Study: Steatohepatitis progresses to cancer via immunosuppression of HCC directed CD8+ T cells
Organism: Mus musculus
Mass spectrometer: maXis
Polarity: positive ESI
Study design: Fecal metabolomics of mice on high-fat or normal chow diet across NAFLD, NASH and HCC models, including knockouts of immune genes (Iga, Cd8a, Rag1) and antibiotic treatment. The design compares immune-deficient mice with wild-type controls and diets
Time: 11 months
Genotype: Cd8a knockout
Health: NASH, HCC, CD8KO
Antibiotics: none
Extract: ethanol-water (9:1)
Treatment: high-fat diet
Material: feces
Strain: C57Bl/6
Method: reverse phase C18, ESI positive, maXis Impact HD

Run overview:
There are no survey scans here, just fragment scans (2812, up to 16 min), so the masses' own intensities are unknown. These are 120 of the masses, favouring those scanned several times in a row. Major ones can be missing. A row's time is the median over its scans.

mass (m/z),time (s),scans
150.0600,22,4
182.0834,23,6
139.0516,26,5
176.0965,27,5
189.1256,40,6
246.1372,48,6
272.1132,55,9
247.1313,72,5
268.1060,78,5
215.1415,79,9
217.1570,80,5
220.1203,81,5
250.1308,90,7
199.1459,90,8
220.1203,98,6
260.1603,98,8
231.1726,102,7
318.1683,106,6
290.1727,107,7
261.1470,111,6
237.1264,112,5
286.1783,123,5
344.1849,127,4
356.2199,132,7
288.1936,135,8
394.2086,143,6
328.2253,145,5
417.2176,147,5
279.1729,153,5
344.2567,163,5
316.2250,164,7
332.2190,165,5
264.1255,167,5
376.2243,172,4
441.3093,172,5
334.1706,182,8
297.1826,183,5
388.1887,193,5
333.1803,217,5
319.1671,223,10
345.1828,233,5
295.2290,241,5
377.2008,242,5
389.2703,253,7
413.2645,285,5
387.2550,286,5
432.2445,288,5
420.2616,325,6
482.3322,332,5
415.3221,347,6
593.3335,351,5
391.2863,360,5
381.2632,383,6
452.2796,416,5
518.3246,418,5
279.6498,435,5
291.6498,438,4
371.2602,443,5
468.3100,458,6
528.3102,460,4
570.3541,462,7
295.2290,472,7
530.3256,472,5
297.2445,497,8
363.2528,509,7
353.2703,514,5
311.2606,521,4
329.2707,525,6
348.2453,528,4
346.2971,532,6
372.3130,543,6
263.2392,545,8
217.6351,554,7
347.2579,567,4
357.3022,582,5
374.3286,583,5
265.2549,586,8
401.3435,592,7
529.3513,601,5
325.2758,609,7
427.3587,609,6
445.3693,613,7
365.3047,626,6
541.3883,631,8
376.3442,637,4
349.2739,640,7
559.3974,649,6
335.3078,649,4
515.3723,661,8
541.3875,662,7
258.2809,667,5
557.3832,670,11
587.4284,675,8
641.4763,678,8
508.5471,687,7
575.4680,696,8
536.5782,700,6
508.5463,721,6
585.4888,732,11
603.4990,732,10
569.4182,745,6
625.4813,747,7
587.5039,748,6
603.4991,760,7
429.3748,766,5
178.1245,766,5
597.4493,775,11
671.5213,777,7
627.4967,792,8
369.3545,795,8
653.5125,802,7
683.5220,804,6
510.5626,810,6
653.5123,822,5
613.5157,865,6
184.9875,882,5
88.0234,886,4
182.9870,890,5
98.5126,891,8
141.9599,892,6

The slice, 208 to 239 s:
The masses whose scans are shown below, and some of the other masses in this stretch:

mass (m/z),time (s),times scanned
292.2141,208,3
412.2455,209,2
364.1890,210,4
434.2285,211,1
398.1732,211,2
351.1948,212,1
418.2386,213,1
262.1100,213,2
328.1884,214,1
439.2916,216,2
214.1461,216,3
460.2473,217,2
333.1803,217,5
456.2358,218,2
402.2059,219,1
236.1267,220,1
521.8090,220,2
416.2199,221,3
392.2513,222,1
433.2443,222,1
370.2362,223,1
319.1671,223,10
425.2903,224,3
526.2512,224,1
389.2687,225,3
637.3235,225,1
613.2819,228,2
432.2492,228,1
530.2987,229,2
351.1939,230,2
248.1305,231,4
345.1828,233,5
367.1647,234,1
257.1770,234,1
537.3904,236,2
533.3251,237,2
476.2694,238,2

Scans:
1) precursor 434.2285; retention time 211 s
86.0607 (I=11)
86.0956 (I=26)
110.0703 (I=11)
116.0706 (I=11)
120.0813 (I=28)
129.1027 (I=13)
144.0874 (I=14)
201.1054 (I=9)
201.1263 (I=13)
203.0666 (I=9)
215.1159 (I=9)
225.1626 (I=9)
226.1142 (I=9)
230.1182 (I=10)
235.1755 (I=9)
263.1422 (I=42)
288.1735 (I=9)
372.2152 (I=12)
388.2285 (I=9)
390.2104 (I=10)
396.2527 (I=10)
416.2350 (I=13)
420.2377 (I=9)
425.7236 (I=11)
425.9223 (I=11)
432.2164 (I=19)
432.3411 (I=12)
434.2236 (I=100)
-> Neutral losses: C6H10O4 to 288.1735. By mass alone: 116.0706 C5H10NO2+, 86.0956 C5H12N+, 86.0607 C4H8NO+.

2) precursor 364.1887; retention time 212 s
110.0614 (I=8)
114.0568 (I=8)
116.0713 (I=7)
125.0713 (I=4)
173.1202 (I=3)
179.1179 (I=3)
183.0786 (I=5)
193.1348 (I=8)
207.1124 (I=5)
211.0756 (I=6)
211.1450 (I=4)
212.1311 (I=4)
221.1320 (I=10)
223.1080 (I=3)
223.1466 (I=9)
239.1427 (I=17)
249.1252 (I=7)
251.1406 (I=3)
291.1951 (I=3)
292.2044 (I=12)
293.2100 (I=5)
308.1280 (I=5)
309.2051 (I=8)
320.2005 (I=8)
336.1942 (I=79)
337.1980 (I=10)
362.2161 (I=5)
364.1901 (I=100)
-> The ion is C18H26N3O5+.
Peak assignments: 364.1901 = precursor | 336.1942 = C17H26N3O4+ (loss of CO) | 320.2005 = C17H26N3O3+ (loss of CO2) | 308.1280 = C14H18N3O5+ (loss of C4H8) | 292.2044 = C16H26N3O2+ (loss of C2O3) | 251.1406 = C13H19N2O3+ (loss of C5H7NO2) | 249.1252 = C13H17N2O3+ (loss of C5H9NO2) | 223.1466 = C12H19N2O2+ (loss of C6H7NO3) | 223.1080 = C11H15N2O3+ (loss of C7H11NO2) | 212.1311 = C11H18NO3+ (loss of C7H8N2O2) | 211.1450 = C11H19N2O2+ (loss of C7H7NO3) | 193.1348 = C11H17N2O+ (loss of C7H9NO4) | 183.0786 = C8H11N2O3+ (loss of C10H15NO2) | 179.1179 = C10H15N2O+ (loss of C8H11NO4) | 173.1202 = C9H17O3+ (loss of C9H9N3O2) | 125.0713 = C6H9N2O+ | 116.0713 = C5H10NO2+ | 114.0568 = C5H8NO2+ | 110.0614 = C6H8NO+

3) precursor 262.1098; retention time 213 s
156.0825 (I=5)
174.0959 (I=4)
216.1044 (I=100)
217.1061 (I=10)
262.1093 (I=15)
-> Ion C14H16NO4+, likely [M+H]+ of C14H15NO4; structure open.
Peak assignments: 262.1093 = precursor | 216.1044 = C13H14NO2+ (loss of CH2O2) | 156.0825 = C11H10N+ (loss of C3H6O4)

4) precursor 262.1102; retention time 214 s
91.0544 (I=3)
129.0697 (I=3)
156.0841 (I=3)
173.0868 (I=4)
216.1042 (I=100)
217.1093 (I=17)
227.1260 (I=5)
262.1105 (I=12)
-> Ion C14H16NO4+, likely [M+H]+ of C14H15NO4; structure open.
Peak assignments: 262.1105 = precursor | 216.1042 = C13H14NO2+ (loss of CH2O2)

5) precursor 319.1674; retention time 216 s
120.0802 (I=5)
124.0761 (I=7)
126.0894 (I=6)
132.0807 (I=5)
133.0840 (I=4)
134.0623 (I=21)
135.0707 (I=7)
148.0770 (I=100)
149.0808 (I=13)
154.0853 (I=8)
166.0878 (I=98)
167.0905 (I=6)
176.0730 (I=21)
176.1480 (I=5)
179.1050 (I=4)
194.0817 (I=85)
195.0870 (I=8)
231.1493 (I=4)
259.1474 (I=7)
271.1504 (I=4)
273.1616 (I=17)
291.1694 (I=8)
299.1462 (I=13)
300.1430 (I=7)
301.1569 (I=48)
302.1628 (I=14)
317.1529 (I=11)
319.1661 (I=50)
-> Ion C17H23N2O4+, likely [M+H]+ of C17H22N2O4; structure open.
Peak assignments: 319.1661 = precursor | 301.1569 = C17H21N2O3+ (loss of H2O) | 291.1694 = C16H23N2O3+ (loss of CO) | 273.1616 = C16H21N2O2+ (loss of CH2O2) | 259.1474 = C15H19N2O2+ (loss of C2H4O2) | 194.0817 = C10H12NO3+ (loss of C7H11NO) | 176.0730 = C10H10NO2+ (loss of C7H13NO2) | 166.0878 = C9H12NO2+ (loss of C8H11NO2) | 148.0770 = C9H10NO+ (loss of C8H13NO3) | 134.0623 = C8H8NO+ (loss of C9H15NO3) | 132.0807 = C9H10N+ (loss of C8H13NO4) | 124.0761 = C7H10NO+ (loss of C10H13NO3) | 120.0802 = C8H10N+ (loss of C9H13NO4)

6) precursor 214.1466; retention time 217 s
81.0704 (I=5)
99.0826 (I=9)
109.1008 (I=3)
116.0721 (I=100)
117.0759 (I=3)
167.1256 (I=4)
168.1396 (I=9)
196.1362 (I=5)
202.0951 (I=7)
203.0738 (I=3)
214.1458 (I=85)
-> Ion C11H20NO3+, likely [M+H]+ of C11H19NO3; structure open. Class: Carboxylic acids and derivatives.
Structure candidates for C11H19NO3 [M+H]+, most likely first: 1-(4-methylpentanoyl)pyrrolidine-2-carboxylic acid, CC(C)CCC(=O)N1CCCC1C(=O)O (in silico) (0.15) | none of these (0.85)
Peak assignments: 214.1458 = precursor | 196.1362 = C11H18NO2+ (loss of H2O) | 168.1396 = C10H18NO+ (loss of CH2O2) | 116.0721 = C5H10NO2+ (loss of C6H10O) | 99.0826 = C6H11O+ (loss of C5H9NO2) | 81.0704 = C6H9+ (loss of C5H11NO3)

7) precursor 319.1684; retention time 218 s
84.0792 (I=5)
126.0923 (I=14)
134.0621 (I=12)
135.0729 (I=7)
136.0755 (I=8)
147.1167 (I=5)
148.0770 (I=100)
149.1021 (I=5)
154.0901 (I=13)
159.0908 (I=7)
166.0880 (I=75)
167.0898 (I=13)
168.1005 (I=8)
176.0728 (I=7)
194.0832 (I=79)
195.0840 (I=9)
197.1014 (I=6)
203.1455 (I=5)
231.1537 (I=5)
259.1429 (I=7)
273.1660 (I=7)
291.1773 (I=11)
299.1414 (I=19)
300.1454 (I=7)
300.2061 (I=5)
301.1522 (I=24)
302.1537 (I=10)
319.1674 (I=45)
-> Ion C17H23N2O4+, likely [M+H]+ of C17H22N2O4; structure open.
Peak assignments: 319.1674 = precursor | 231.1537 = C14H19N2O+ (loss of C3H4O3) | 203.1455 = C14H19O+ (loss of C3H4N2O3) | 194.0832 = C10H12NO3+ (loss of C7H11NO) | 176.0728 = C10H10NO2+ (loss of C7H13NO2) | 166.0880 = C9H12NO2+ (loss of C8H11NO2) | 148.0770 = C9H10NO+ (loss of C8H13NO3) | 147.1167 = C11H15+ (loss of C6H8N2O4) | 136.0755 = C8H10NO+ (loss of C9H13NO3) | 134.0621 = C8H8NO+ (loss of C9H15NO3) | 126.0923 = C7H12NO+ (loss of C10H11NO3)

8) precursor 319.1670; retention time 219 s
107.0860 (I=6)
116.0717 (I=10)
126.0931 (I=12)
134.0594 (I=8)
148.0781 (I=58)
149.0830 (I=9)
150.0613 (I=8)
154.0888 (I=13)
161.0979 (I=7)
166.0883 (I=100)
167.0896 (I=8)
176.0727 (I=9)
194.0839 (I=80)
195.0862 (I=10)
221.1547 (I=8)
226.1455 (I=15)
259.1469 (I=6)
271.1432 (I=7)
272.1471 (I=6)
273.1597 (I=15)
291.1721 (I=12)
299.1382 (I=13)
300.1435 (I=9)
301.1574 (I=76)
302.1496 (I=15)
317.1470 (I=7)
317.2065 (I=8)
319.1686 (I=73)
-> Ion C17H23N2O4+, likely [M+H]+ of C17H22N2O4; structure open.
Peak assignments: 319.1686 = precursor | 301.1574 = C17H21N2O3+ (loss of H2O) | 291.1721 = C16H23N2O3+ (loss of CO) | 273.1597 = C16H21N2O2+ (loss of CH2O2) | 271.1432 = C16H19N2O2+ (loss of CH4O2) | 259.1469 = C15H19N2O2+ (loss of C2H4O2) | 226.1455 = C12H20NO3+ (loss of C5H3NO) | 221.1547 = C14H21O2+ (loss of C3H2N2O2) | 194.0839 = C10H12NO3+ (loss of C7H11NO) | 176.0727 = C10H10NO2+ (loss of C7H13NO2) | 166.0883 = C9H12NO2+ (loss of C8H11NO2) | 161.0979 = C11H13O+ (loss of C6H10N2O3) | 154.0888 = C8H12NO2+ (loss of C9H11NO2) | 148.0781 = C9H10NO+ (loss of C8H13NO3) | 134.0594 = C8H8NO+ (loss of C9H15NO3) | 126.0931 = C7H12NO+ (loss of C10H11NO3) | 116.0717 = C5H10NO2+ | 107.0860 = C8H11+

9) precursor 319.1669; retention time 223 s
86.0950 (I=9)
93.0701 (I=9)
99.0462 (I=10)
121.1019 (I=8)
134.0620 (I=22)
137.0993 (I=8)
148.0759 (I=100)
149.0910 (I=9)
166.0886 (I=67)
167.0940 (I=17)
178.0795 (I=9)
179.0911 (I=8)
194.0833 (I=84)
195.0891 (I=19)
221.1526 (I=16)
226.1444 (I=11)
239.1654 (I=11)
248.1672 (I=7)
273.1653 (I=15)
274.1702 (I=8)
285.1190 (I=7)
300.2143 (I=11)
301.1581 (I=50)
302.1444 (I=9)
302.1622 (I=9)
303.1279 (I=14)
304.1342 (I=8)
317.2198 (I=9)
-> The ion is C17H23N2O4+.
Peak assignments: 302.1444 = C17H20NO4+ (loss of NH3) | 301.1581 = C17H21N2O3+ (loss of H2O) | 248.1672 = C15H22NO2+ (loss of C2HNO2) | 226.1444 = C12H20NO3+ (loss of C5H3NO) | 194.0833 = C10H12NO3+ (loss of C7H11NO) | 166.0886 = C9H12NO2+ (loss of C8H11NO2) | 148.0759 = C9H10NO+ (loss of C8H13NO3) | 134.0620 = C8H8NO+ (loss of C9H15NO3) | 121.1019 = C9H13+ (loss of C8H10N2O4) | 99.0462 = C5H7O2+ | 93.0701 = C7H9+

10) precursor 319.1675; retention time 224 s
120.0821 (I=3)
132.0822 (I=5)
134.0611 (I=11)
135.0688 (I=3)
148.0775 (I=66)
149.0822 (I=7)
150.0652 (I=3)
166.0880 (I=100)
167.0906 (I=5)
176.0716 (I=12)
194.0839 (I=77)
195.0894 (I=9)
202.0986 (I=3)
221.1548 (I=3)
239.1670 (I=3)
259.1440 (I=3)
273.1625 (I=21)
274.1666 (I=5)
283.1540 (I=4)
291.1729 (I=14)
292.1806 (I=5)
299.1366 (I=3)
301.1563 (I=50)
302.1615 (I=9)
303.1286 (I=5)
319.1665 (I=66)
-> The ion is C17H23N2O4+.
Peak assignments: 319.1665 = precursor | 301.1563 = C17H21N2O3+ (loss of H2O) | 291.1729 = C16H23N2O3+ (loss of CO) | 273.1625 = C16H21N2O2+ (loss of CH2O2) | 194.0839 = C10H12NO3+ (loss of C7H11NO) | 176.0716 = C10H10NO2+ (loss of C7H13NO2) | 166.0880 = C9H12NO2+ (loss of C8H11NO2) | 148.0775 = C9H10NO+ (loss of C8H13NO3) | 134.0611 = C8H8NO+ (loss of C9H15NO3) | 132.0822 = C9H10N+ (loss of C8H13NO4)

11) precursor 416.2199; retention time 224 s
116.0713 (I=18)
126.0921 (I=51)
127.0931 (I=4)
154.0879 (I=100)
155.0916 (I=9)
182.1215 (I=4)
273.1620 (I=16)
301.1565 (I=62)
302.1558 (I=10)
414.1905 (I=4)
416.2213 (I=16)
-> Ion C22H30N3O5+, likely [M+H]+ of C22H29N3O5; structure open.
Peak assignments: 416.2213 = precursor | 301.1565 = C17H21N2O3+ (loss of C5H9NO2) | 273.1620 = C16H21N2O2+ (loss of C6H9NO3) | 154.0879 = C8H12NO2+ | 126.0921 = C7H12NO+ | 116.0713 = C5H10NO2+

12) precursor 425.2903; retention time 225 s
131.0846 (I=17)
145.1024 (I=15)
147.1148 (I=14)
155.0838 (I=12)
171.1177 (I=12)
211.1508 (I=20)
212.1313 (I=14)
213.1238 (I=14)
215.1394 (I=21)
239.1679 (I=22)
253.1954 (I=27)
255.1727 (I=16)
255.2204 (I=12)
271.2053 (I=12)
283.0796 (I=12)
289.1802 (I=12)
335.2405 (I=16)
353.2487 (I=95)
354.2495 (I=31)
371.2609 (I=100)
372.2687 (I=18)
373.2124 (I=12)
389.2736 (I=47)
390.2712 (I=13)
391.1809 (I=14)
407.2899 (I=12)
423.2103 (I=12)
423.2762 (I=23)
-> The ion is C24H41O6+. Class: Steroids and steroid derivatives.
Structure candidates for C24H40O6 [M+H]+, most likely first: CC(CCC(=O)O)C1CCC2C3C(O)C(O)C4CC(O)CCC4(C)C3CC(O)C12C (0.10) | CC(CCC(=O)O)C1CCC2C3C(O)C(O)C4CCC(O)CC4(C)C3CC(O)C12C (0.06) | CC(CCC(=O)O)C1CCC2C3C(O)CC4(O)CC(O)CCC4(C)C3CC(O)C12C (0.04) | CC(CCC(=O)O)C1CCC2C3C(O)C(O)C4CC(O)C(O)CC4(C)C3CCC12C (0.04) | none of these (0.76)
Peak assignments: 389.2736 = C24H37O4+ (loss of 2 H2O) | 371.2609 = C24H35O3+ (loss of 3 H2O) | 353.2487 = C24H33O2+ | 335.2405 = C24H31O+ | 239.1679 = C14H23O3+ (loss of C10H18O3) | 211.1508 = C16H19+ | 171.1177 = C13H15+ | 145.1024 = C11H13+

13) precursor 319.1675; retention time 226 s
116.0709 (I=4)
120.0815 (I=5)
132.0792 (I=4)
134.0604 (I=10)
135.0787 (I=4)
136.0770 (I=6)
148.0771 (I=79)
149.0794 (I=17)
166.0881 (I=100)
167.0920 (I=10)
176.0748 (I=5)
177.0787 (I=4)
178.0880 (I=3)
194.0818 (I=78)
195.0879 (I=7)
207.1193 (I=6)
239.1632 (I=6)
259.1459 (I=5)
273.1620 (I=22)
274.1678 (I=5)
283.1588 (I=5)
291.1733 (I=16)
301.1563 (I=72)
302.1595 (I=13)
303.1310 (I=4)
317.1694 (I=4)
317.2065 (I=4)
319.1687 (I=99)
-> The ion is C17H23N2O4+.
Peak assignments: 319.1687 = precursor | 301.1563 = C17H21N2O3+ (loss of H2O) | 291.1733 = C16H23N2O3+ (loss of CO) | 273.1620 = C16H21N2O2+ (loss of CH2O2) | 259.1459 = C15H19N2O2+ (loss of C2H4O2) | 207.1193 = C16H15+ | 194.0818 = C10H12NO3+ (loss of C7H11NO) | 166.0881 = C9H12NO2+ (loss of C8H11NO2) | 148.0771 = C9H10NO+ (loss of C8H13NO3) | 136.0770 = C8H10NO+ (loss of C9H13NO3) | 134.0604 = C8H8NO+ (loss of C9H15NO3) | 120.0815 = C8H10N+ (loss of C9H13NO4)

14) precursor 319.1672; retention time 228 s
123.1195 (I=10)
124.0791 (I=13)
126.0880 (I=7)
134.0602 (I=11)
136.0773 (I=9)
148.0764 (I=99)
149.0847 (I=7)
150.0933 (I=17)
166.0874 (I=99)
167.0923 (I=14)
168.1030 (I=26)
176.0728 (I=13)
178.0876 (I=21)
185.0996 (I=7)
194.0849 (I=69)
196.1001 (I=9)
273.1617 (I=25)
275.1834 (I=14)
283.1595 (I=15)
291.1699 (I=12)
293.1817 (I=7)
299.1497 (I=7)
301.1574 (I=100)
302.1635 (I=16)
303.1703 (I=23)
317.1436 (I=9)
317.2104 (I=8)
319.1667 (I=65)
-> The ion is C17H23N2O4+.
Peak assignments: 319.1667 = precursor | 301.1574 = C17H21N2O3+ (loss of H2O) | 291.1699 = C16H23N2O3+ (loss of CO) | 273.1617 = C16H21N2O2+ (loss of CH2O2) | 196.1001 = C10H14NO3+ (loss of C7H9NO) | 194.0849 = C10H12NO3+ (loss of C7H11NO) | 185.0996 = C13H13O+ (loss of C4H10N2O3) | 178.0876 = C10H12NO2+ (loss of C7H11NO2) | 176.0728 = C10H10NO2+ (loss of C7H13NO2) | 168.1030 = C9H14NO2+ (loss of C8H9NO2) | 166.0874 = C9H12NO2+ (loss of C8H11NO2) | 150.0933 = C9H12NO+ (loss of C8H11NO3) | 148.0764 = C9H10NO+ (loss of C8H13NO3) | 136.0773 = C8H10NO+ (loss of C9H13NO3) | 134.0602 = C8H8NO+ (loss of C9H15NO3) | 123.1195 = C9H15+ (loss of C8H8N2O4)

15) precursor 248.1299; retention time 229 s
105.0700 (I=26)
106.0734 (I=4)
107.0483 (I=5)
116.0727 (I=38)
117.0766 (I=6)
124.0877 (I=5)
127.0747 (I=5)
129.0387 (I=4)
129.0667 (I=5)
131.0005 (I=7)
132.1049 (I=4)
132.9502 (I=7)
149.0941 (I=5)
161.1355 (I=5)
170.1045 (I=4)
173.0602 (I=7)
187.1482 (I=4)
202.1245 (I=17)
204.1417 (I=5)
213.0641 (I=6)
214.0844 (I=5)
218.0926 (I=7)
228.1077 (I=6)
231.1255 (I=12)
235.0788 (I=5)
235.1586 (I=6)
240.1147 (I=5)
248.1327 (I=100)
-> Ion C14H18NO3+, likely [M+H]+ of C14H17NO3; structure open. Class: Carboxylic acids and derivatives.
Peak assignments: 248.1327 = precursor | 204.1417 = C13H18NO+ (loss of CO2) | 202.1245 = C13H16NO+ (loss of CH2O2) | 173.0602 = C11H9O2+ (loss of C3H9NO) | 161.1355 = C12H17+ (loss of C2HNO3) | 127.0747 = C7H11O2+ (loss of C7H7NO) | 116.0727 = C5H10NO2+ (loss of C9H8O) | 107.0483 = C7H7O+ (loss of C7H11NO2) | 105.0700 = C8H9+ (loss of C6H9NO3)

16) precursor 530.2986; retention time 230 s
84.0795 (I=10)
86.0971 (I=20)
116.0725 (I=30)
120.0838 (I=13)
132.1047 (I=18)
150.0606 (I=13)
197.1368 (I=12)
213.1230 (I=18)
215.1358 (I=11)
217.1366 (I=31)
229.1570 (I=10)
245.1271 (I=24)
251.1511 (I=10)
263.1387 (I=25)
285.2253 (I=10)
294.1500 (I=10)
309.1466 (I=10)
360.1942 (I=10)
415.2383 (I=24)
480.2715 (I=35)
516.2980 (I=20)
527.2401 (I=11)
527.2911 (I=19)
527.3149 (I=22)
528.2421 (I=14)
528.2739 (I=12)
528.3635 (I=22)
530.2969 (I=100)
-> By mass alone: 132.1047 C6H14NO2+, 116.0725 C5H10NO2+, 86.0971 C5H12N+.

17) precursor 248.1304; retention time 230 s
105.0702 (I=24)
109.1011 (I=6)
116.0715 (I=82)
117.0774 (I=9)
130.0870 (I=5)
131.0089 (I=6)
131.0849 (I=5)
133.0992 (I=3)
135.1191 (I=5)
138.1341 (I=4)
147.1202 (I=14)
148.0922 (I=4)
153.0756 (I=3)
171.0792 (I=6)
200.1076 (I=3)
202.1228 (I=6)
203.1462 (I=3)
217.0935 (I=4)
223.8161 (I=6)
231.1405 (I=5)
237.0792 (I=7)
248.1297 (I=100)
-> Ion C14H18NO3+, likely [M+H]+ of C14H17NO3; structure open. Class: Carboxylic acids and derivatives.
Structure candidates for C14H17NO3 [M+H]+, most likely first: 1-(3-phenylpropanoyl)pyrrolidine-2-carboxylic acid, O=C(O)C1CCCN1C(=O)CCc1ccccc1 (0.36) | none of these (0.64)
Peak assignments: 248.1297 = precursor | 202.1228 = C13H16NO+ (loss of CH2O2) | 135.1191 = C10H15+ (loss of C4H3NO3) | 131.0849 = C10H11+ (loss of C4H7NO3) | 130.0870 = C6H12NO2+ (loss of C8H6O) | 116.0715 = C5H10NO2+ (loss of C9H8O) | 109.1011 = C8H13+ (loss of C6H5NO3) | 105.0702 = C8H9+ (loss of C6H9NO3)

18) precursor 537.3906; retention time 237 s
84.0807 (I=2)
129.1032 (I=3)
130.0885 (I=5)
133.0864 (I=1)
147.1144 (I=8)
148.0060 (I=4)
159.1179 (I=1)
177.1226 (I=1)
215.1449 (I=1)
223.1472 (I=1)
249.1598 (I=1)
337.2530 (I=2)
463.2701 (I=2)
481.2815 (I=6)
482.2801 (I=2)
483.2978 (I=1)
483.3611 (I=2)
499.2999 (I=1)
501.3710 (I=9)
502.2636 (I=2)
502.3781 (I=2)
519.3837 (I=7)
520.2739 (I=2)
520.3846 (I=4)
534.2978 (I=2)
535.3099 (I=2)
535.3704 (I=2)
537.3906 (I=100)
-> The ion is C30H53N2O6+. Class: Steroids and steroid derivatives.
Structure candidates for C30H52N2O6 [M+H]+, most likely first: CC(CCC(=O)NCCCCC(N)C(=O)O)C1CCC2C3C(O)C(O)C4CC(O)CCC4(C)C3CCC12C (in silico) (0.05) | Lys-bMCA, CC(CCC(=O)NC(CCCCN)C(=O)O)C1CCC2C3C(O)C(O)C4CC(O)CCC4(C)C3CCC12C (in silico) (0.04) | Lys-CA, CC(CCC(=O)NC(CCCCN)C(=O)O)C1CCC2C3C(O)CC4CC(O)CCC4(C)C3CC(O)C12C (0.03) | CC(CCC(=O)NC(CCCCN)C(=O)O)C1CCC2C3C(O)CC4C(O)C(O)CCC4(C)C3CCC12C (in silico) (0.03) | none of these (0.85)
Peak assignments: 537.3906 = precursor | 519.3837 = C30H51N2O5+ (loss of H2O) | 501.3710 = C30H49N2O4+ (loss of 2 H2O) | 483.3611 = C30H47N2O3+ (loss of 3 H2O) | 337.2530 = C19H33N2O3+ | 249.1598 = C14H21N2O2+ | 223.1472 = C12H19N2O2+ | 215.1449 = C15H19O+ | 177.1226 = C7H17N2O3+ | 159.1179 = C12H15+ | 147.1144 = C6H15N2O2+ | 130.0885 = C6H12NO2+ | 129.1032 = C6H13N2O+ | 84.0807 = C5H10N+

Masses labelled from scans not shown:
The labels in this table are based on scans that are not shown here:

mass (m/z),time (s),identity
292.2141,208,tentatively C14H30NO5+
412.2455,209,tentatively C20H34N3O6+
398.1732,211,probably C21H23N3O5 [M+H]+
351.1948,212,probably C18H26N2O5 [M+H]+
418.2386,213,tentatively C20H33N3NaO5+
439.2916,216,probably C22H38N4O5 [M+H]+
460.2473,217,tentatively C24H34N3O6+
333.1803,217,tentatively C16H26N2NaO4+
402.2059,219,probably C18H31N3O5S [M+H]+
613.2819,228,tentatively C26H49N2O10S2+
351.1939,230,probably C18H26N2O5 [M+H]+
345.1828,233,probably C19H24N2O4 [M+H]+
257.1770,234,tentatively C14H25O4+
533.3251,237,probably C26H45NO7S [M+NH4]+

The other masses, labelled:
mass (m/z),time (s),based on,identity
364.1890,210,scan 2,C18H26N3O5+
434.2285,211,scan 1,unknown
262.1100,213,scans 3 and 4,probably C14H15NO4 [M+H]+
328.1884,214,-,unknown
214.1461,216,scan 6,probably C11H19NO3 [M+H]+
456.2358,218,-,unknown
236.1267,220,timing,probably [M+Na]+ of the molecule that gives 214.1461 (C11H19NO3)
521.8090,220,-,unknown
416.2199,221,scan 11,probably C22H29N3O5 [M+H]+
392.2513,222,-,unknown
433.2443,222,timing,probably [M+NH4]+ of the molecule that gives 416.2199 (C22H29N3O5)
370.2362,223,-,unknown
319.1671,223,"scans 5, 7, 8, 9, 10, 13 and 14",probably C17H22N2O4 [M+H]+
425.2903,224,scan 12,C24H41O6+
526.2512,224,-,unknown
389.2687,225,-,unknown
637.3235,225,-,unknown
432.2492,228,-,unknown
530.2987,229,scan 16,unknown
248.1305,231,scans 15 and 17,probably C14H17NO3 [M+H]+
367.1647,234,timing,probably [M+Na]+ of the molecule that gives 345.1828 (C19H24N2O4)
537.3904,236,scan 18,C30H53N2O6+
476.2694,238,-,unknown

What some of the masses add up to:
- At 216 s, 2 masses probably come from one molecule, C11H19NO3: 214.1461 [M+H]+ and 236.1267 [M+Na]+.
- At 221 s, 2 masses probably come from one molecule, C22H29N3O5: 416.2199 [M+H]+ and 433.2443 [M+NH4]+.
- At 233 s, 2 masses probably come from one molecule, C19H24N2O4: 345.1828 [M+H]+ and 367.1647 [M+Na]+.